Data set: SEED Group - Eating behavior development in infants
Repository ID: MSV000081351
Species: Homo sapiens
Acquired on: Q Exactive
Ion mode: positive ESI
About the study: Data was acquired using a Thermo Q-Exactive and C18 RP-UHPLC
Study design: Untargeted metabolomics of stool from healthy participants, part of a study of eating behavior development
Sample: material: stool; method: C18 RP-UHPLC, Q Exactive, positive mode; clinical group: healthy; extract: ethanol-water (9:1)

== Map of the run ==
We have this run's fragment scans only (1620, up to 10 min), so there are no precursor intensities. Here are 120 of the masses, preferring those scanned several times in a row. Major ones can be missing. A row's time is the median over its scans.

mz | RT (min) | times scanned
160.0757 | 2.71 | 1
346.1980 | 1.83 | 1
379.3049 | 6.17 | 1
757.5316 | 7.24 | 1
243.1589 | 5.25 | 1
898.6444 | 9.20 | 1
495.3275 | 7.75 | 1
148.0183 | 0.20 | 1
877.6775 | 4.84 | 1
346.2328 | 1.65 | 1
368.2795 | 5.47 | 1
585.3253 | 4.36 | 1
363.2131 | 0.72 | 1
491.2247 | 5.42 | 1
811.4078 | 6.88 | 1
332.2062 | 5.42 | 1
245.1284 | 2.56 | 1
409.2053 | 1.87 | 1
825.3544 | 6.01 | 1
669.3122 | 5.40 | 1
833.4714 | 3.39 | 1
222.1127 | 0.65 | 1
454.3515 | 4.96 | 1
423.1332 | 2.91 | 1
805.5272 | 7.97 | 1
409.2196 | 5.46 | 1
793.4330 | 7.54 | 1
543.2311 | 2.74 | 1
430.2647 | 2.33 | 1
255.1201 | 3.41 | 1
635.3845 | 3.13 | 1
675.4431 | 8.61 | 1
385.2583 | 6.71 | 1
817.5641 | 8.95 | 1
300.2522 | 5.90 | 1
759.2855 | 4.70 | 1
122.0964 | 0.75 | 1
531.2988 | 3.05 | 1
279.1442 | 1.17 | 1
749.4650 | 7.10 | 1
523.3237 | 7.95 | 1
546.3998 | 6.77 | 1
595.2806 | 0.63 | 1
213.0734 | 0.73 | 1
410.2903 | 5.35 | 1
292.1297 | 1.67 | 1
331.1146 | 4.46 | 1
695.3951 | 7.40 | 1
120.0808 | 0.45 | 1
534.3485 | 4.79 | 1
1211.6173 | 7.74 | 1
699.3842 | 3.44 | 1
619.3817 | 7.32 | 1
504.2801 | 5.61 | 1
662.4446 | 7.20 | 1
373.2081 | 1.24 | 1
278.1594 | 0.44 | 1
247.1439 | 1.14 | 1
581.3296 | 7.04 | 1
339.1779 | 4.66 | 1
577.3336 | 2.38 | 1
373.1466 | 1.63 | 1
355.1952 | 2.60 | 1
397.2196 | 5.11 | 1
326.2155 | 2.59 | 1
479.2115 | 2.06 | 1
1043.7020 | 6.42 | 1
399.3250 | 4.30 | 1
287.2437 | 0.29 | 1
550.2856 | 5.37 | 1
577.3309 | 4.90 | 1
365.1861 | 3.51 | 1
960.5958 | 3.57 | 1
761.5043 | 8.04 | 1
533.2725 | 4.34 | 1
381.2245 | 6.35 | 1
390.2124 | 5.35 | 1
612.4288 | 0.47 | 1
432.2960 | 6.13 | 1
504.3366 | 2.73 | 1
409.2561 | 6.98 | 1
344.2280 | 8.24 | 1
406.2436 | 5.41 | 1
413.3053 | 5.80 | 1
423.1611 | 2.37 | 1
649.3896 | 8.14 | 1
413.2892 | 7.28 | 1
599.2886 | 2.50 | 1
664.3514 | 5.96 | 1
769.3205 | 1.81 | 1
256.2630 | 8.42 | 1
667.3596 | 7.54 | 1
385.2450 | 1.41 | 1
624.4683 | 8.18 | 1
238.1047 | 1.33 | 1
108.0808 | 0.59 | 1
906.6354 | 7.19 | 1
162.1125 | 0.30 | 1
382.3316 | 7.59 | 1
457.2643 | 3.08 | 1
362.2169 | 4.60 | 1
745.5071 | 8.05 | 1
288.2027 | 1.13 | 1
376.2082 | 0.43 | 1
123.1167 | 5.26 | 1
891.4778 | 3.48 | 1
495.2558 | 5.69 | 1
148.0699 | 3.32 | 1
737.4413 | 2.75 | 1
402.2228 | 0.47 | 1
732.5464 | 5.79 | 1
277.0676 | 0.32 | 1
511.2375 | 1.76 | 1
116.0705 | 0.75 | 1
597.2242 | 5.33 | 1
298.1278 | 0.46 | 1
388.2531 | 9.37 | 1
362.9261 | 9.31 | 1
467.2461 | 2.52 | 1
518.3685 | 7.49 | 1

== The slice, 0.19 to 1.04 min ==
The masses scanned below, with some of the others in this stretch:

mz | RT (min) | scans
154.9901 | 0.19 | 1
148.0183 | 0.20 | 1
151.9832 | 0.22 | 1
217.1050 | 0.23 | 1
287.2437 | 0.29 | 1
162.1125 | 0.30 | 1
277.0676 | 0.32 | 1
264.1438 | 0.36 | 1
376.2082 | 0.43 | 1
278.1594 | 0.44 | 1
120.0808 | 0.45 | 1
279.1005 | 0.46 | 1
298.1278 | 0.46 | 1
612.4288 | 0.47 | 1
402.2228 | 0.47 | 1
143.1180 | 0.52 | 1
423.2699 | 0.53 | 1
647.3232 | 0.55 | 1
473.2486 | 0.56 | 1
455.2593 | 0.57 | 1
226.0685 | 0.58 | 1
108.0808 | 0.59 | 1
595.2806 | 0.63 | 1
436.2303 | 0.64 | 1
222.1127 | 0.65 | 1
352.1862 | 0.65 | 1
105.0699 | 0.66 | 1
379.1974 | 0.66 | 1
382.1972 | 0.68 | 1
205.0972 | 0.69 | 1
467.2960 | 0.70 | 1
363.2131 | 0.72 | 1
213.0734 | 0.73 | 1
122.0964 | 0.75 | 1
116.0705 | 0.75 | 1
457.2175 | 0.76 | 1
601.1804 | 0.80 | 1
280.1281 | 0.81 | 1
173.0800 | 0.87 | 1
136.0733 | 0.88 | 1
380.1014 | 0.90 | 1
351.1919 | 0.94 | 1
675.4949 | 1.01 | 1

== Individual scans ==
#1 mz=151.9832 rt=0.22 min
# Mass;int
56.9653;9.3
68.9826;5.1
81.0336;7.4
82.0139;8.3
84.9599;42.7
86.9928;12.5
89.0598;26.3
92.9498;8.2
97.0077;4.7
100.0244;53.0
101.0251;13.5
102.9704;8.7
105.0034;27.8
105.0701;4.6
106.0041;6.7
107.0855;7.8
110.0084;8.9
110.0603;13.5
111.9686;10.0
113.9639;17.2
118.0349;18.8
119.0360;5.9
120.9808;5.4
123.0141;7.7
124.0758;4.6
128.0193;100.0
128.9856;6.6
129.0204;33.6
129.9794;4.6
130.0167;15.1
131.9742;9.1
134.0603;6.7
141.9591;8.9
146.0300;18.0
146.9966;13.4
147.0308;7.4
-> Unknown.

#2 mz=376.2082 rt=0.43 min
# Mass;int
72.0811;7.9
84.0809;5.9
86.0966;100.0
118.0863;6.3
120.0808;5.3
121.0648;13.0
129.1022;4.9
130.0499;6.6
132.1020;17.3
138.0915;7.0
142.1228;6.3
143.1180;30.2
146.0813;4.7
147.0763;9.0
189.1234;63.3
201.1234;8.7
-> Ion formula probably C16H30N3O7+. This ion alone may not settle the call. Estimated probability 0.68.
Annotated peaks:
- 201.1234: C9H17N2O3+
- 189.1234: C8H17N2O3+
- 147.0763: C5H11N2O3+
- 146.0813: C6H12NO3+
- 143.1180: C7H15N2O+
- 142.1228: C8H16NO+
- 138.0915: C8H12NO+
- 132.1020: C6H14NO2+
- 130.0499: C5H8NO3+
- 129.1022: C6H13N2O+
- 121.0648: C8H9O+
- 120.0808: C8H10N+
- 118.0863: C5H12NO2+
- 86.0966: C5H12N+
- 84.0809: C5H10N+
- 72.0811: C4H10N+

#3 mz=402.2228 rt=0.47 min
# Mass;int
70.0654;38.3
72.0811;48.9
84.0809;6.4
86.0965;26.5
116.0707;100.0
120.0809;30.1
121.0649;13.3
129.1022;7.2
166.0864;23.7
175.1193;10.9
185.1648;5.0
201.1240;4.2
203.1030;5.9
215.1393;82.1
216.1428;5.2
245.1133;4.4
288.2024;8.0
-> Low-mass fragments fit 129.1022 C6H13N2O+, 121.0649 C8H9O+, 120.0809 C8H10N+, 116.0707 C5H10NO2+, 86.0965 C5H12N+, 84.0809 C5H10N+, 72.0811 C4H10N+, 70.0654 C4H8N+. Ranked ion formulas (unconfirmed): C18H32N3O7+, score 0.48.

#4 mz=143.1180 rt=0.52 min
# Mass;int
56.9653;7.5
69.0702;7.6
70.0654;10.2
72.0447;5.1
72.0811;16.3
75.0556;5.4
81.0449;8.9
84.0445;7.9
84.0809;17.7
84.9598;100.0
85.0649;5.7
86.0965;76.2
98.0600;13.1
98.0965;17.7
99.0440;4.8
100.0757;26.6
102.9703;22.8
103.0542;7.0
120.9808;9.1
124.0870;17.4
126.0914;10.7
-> Ion formula probably C7H15N2O+. Estimated probability 0.81.
Annotated peaks:
- 126.0914: C7H12NO+ (NH3 lost)
- 100.0757: C5H10NO+ (C2H5N lost)
- 98.0965: C6H12N+ (CH3NO lost)
- 98.0600: C5H8NO+ (C2H7N lost)
- 86.0965: C5H12N+ (C2H3NO lost)
- 85.0649: C5H9O+ (C2H6N2 lost)
- 84.0809: C5H10N+ (C2H5NO lost)
- 84.0445: C4H6NO+ (C3H9N lost)
- 81.0449: C4H5N2+
- 75.0556: C2H7N2O+ (C5H8 lost)
- 72.0811: C4H10N+ (C3H5NO lost)
- 72.0447: C3H6NO+ (C4H9N lost)
- 70.0654: C4H8N+ (C3H7NO lost)
- 69.0702: C5H9+ (C2H6N2O lost)

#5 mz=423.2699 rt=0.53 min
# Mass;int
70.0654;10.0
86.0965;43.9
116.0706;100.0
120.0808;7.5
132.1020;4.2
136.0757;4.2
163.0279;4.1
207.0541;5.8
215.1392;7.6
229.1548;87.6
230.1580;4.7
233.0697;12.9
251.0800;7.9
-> Low-mass fragments fit 120.0808 C8H10N+, 116.0706 C5H10NO2+, 86.0965 C5H12N+, 70.0654 C4H8N+. Ranked ion formulas (unconfirmed): C19H39N2O8+, score 0.11.

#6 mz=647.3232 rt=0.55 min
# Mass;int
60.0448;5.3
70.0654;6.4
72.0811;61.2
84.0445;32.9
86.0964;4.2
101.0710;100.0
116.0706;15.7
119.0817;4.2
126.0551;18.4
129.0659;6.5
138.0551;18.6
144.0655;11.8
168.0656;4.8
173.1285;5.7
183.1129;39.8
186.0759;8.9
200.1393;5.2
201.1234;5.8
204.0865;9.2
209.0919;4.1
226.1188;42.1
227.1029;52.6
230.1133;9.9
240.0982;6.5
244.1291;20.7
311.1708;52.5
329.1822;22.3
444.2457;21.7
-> Losses from the precursor: C8H13NO5 to 444.2457. Low-mass fragments fit 173.1285 C8H17N2O2+, 144.0655 C6H10NO3+, 138.0551 C7H8NO2+, 129.0659 C5H9N2O2+, 126.0551 C6H8NO2+, 116.0706 C5H10NO2+, 101.0710 C4H9N2O+, 84.0445 C4H6NO+, 72.0811 C4H10N+, 70.0654 C4H8N+, 60.0448 C2H6NO+.

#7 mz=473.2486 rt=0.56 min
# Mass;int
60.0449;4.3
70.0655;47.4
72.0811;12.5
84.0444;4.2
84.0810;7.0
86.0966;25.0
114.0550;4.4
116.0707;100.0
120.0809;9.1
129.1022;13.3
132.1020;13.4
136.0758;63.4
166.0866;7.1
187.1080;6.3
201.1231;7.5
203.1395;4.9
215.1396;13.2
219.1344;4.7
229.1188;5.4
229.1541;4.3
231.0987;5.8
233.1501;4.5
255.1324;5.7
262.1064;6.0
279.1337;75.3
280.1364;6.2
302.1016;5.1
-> Low-mass fragments fit 136.0758 C8H10NO+, 132.1020 C6H14NO2+, 129.1022 C6H13N2O+, 120.0809 C8H10N+, 116.0707 C5H10NO2+, 86.0966 C5H12N+, 84.0810 C5H10N+, 72.0811 C4H10N+, 70.0655 C4H8N+. Ranked ion formulas (unconfirmed): C22H37N2O9+, score 0.44.

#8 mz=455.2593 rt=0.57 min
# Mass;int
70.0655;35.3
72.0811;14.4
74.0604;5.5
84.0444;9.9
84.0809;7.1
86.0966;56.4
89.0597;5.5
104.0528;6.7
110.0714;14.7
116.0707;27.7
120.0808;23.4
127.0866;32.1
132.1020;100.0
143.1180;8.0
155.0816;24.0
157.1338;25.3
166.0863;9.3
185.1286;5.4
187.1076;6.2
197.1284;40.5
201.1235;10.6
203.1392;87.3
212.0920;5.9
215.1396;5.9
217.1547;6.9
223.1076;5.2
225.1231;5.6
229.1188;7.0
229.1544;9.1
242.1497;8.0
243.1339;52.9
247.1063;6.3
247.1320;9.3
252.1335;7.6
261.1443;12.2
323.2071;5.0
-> Low-mass fragments fit 157.1338 C8H17N2O+, 155.0816 C7H11N2O2+, 143.1180 C7H15N2O+, 132.1020 C6H14NO2+, 127.0866 C6H11N2O+, 120.0808 C8H10N+, 116.0707 C5H10NO2+, 110.0714 C5H8N3+, 89.0597 C4H9O2+, 86.0966 C5H12N+, 84.0809 C5H10N+, 84.0444 C4H6NO+, 74.0604 C3H8NO+, 72.0811 C4H10N+, 70.0655 C4H8N+. Ranked ion formulas (unconfirmed): C19H39N2O10+, score 0.29.

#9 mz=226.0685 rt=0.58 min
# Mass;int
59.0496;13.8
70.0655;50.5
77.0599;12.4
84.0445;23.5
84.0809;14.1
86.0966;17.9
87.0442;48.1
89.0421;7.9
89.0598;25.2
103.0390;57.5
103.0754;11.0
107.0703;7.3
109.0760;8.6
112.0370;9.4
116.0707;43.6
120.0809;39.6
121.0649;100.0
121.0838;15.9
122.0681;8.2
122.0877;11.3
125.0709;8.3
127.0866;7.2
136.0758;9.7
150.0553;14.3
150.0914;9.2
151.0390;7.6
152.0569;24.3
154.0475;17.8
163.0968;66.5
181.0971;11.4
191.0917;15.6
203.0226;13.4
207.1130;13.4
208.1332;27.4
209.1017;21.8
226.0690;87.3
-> Ion formula probably C8H13NNaO5+. This ion alone may not settle the call. Estimated probability 0.73.
Annotated peaks:
- 226.0690: C8H13NNaO5+ (precursor)
- 154.0475: C5H9NNaO3+ (C3H4O2 lost)
- 151.0390: C8H7O3+
- 150.0553: C8H8NO2+
- 121.0649: C8H9O+
- 116.0707: C5H10NO2+
- 112.0370: C3H7NNaO2+
- 107.0703: C4H11O3+
- 103.0754: C5H11O2+
- 103.0390: C4H7O3+
- 89.0598: C4H9O2+
- 87.0442: C4H7O2+
- 86.0966: C5H12N+
- 84.0809: C5H10N+
- 84.0445: C4H6NO+
- 77.0599: C3H9O2+
- 70.0655: C4H8N+
- 59.0496: C3H7O+

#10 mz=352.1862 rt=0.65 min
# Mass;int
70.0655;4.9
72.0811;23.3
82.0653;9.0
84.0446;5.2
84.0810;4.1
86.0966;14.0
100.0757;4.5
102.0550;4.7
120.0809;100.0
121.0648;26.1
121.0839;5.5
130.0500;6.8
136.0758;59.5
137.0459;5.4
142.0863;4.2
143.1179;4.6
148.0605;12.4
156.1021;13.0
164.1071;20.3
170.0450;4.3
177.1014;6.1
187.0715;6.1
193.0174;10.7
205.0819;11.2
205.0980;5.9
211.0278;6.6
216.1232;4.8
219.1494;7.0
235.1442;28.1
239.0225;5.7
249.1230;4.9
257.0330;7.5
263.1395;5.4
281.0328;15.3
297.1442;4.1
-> Likely formula C17H25N3O5 ([M+H]+, ion C17H26N3O5+). Estimated probability 0.71.
Annotated peaks:
- 297.1442: C14H21N2O5+ (C3H5N lost)
- 263.1395: C14H19N2O3+ (C3H7NO2 lost)
- 249.1230: C13H17N2O3+
- 235.1442: C13H19N2O2+
- 219.1494: C13H19N2O+
- 216.1232: C10H18NO4+
- 205.0980: C11H13N2O2+
- 205.0819: C7H13N2O5+
- 187.0715: C7H11N2O4+
- 177.1014: C10H13N2O+
- 170.0450: C7H8NO4+
- 164.1071: C10H14NO+
- 156.1021: C8H14NO2+
- 148.0605: C5H10NO4+
- 143.1179: C7H15N2O+
- 142.0863: C7H12NO2+
- 136.0758: C8H10NO+
- 130.0500: C5H8NO3+
- 121.0648: C8H9O+
- 120.0809: C8H10N+
- 102.0550: C4H8NO2+
- 100.0757: C5H10NO+
- 86.0966: C5H12N+
- 84.0810: C5H10N+
- 84.0446: C4H6NO+
- 82.0653: C5H8N+
- 72.0811: C4H10N+
- 70.0655: C4H8N+
Candidates for C17H25N3O5 [M+H]+, with the chance of each:
- Tyr-Val-Ala, CC(NC(=O)C(NC(=O)C(N)Cc1ccc(O)cc1)C(C)C)C(=O)O, p=22%
- Tyr-Ala-Val, CC(NC(=O)C(N)Cc1ccc(O)cc1)C(=O)NC(C(=O)O)C(C)C, p=7%
- Val-Tyr-Ala, CC(NC(=O)C(Cc1ccc(O)cc1)NC(=O)C(N)C(C)C)C(=O)O, p=6%
- Phe-Ser-Val, CC(C)C(NC(=O)C(CO)NC(=O)C(N)Cc1ccccc1)C(=O)O, p=6%
- Phe-Val-Ser, CC(C)C(NC(=O)C(N)Cc1ccccc1)C(=O)NC(CO)C(=O)O, p=3%
- none of these, p=56%

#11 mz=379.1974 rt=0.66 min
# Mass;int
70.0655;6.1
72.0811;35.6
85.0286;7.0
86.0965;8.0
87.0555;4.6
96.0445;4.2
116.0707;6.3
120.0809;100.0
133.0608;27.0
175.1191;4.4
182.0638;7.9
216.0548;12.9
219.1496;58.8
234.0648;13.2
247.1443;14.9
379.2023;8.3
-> Tentatively Val-Phe-Asn, CC(C)C(N)C(=O)NC(Cc1ccccc1)C(=O)NC(CC(N)=O)C(=O)O or a related isomer (C18H26N4O5, [M+H]+). Estimated probability 0.61. Likely class: Polypeptides.
Annotated peaks:
- 247.1443: C14H19N2O2+
- 219.1496: C13H19N2O+
- 175.1191: C6H15N4O2+
- 133.0608: C4H9N2O3+
- 120.0809: C8H10N+
- 116.0707: C5H10NO2+
- 96.0445: C5H6NO+
- 87.0555: C3H7N2O+
- 86.0965: C5H12N+
- 85.0286: C4H5O2+
- 72.0811: C4H10N+
- 70.0655: C4H8N+

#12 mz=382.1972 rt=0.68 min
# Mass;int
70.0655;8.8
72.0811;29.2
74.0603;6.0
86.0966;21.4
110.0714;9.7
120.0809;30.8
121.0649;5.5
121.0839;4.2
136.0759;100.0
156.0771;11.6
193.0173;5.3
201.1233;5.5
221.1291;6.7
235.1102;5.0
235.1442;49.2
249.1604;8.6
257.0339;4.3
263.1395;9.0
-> Tentatively Tyr-Thr-Val, CC(C)C(NC(=O)C(NC(=O)C(N)Cc1ccc(O)cc1)C(C)O)C(=O)O or a related isomer (C18H27N3O6, [M+H]+). Estimated probability 0.50.
Annotated peaks:
- 263.1395: C14H19N2O3+
- 249.1604: C14H21N2O2+
- 235.1442: C13H19N2O2+
- 221.1291: C12H17N2O2+
- 201.1233: C9H17N2O3+
- 156.0771: C6H10N3O2+
- 136.0759: C8H10NO+
- 121.0649: C8H9O+
- 120.0809: C8H10N+
- 110.0714: C5H8N3+
- 86.0966: C5H12N+
- 74.0603: C3H8NO+
- 72.0811: C4H10N+
- 70.0655: C4H8N+

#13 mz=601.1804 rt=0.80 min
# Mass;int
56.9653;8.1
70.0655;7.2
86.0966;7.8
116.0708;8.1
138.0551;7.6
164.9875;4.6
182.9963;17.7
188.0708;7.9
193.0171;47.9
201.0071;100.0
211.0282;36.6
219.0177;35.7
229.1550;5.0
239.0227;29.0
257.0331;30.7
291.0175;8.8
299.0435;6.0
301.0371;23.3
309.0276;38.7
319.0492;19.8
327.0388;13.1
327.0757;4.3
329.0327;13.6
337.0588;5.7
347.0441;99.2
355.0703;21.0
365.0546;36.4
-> Low-mass fragments fit 138.0551 C7H8NO2+, 116.0708 C5H10NO2+, 86.0966 C5H12N+, 70.0655 C4H8N+.

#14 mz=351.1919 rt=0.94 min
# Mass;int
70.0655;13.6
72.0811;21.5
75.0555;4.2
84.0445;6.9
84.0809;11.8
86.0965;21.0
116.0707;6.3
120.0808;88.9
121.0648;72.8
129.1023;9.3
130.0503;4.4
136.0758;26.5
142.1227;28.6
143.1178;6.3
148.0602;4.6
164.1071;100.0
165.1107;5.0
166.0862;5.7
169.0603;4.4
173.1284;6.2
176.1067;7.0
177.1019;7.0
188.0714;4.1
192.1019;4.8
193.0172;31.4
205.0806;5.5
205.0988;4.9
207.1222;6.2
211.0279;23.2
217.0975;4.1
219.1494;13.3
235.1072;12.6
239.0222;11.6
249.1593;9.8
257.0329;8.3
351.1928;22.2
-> Ion formula probably C18H27N2O5+. A better scan would help confirm this. Estimated probability 0.68.
Annotated peaks:
- 351.1928: C18H27N2O5+ (precursor)
- 249.1593: C14H21N2O2+
- 235.1072: C12H15N2O3+
- 219.1494: C13H19N2O+
- 217.0975: C12H13N2O2+
- 207.1222: C9H19O5+
- 192.1019: C11H14NO2+
- 188.0714: C11H10NO2+
- 177.1019: C10H13N2O+
- 176.1067: C11H14NO+
- 173.1284: C8H17N2O2+
- 169.0603: C7H9N2O3+
- 166.0862: C9H12NO2+
- 164.1071: C10H14NO+
- 148.0602: C5H10NO4+
- 143.1178: C7H15N2O+
- 142.1227: C8H16NO+
- 136.0758: C8H10NO+
- 130.0503: C5H8NO3+
- 129.1023: C6H13N2O+
- 121.0648: C8H9O+
- 120.0808: C8H10N+
- 116.0707: C5H10NO2+
- 86.0965: C5H12N+
- 84.0809: C5H10N+
- 84.0445: C4H6NO+
- 75.0555: C2H7N2O+
- 72.0811: C4H10N+
- 70.0655: C4H8N+

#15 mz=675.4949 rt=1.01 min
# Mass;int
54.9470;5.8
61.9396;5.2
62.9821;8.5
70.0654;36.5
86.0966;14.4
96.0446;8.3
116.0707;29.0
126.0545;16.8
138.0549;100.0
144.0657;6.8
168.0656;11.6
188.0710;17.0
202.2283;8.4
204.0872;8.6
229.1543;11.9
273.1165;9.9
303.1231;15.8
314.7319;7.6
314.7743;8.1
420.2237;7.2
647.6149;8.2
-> Low-mass fragments fit 168.0656 C8H10NO3+, 144.0657 C6H10NO3+, 138.0549 C7H8NO2+, 116.0707 C5H10NO2+, 96.0446 C5H6NO+, 86.0966 C5H12N+, 70.0654 C4H8N+.

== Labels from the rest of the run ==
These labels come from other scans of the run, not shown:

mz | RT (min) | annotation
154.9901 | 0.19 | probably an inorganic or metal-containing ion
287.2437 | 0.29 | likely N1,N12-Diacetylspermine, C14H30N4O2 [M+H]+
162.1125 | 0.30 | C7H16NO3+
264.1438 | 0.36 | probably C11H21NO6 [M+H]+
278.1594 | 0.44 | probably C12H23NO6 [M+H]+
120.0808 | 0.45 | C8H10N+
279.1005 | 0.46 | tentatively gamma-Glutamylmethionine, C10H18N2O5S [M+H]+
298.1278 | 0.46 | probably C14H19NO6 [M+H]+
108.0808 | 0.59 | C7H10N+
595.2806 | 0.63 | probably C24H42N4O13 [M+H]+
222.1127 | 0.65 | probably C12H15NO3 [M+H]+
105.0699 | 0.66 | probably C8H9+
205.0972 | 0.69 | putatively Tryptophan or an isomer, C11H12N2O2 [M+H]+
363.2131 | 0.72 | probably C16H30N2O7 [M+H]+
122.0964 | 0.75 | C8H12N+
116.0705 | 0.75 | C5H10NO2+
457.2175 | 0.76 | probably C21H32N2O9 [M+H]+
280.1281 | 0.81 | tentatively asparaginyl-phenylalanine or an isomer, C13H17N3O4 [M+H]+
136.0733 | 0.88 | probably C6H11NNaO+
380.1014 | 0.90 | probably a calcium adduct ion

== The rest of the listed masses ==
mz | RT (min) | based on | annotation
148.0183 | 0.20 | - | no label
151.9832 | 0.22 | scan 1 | no label
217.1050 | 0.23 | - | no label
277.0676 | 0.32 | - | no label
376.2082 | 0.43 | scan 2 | tentatively C16H30N3O7+
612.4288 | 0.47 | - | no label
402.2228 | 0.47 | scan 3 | no label
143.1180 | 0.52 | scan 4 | tentatively C7H15N2O+
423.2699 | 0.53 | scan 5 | no label
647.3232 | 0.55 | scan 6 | no label
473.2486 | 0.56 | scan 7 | no label
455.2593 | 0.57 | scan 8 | no label
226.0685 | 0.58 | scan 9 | tentatively C8H13NNaO5+
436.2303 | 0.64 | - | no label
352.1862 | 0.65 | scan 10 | probably C17H25N3O5 [M+H]+
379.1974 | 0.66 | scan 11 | tentatively Val-Phe-Asn or an isomer, C18H26N4O5 [M+H]+
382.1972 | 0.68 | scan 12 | tentatively Tyr-Thr-Val or an isomer, C18H27N3O6 [M+H]+
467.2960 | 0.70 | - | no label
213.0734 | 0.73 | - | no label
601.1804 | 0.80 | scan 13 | no label
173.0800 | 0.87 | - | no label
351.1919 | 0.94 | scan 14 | tentatively C18H27N2O5+
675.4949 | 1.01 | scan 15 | no label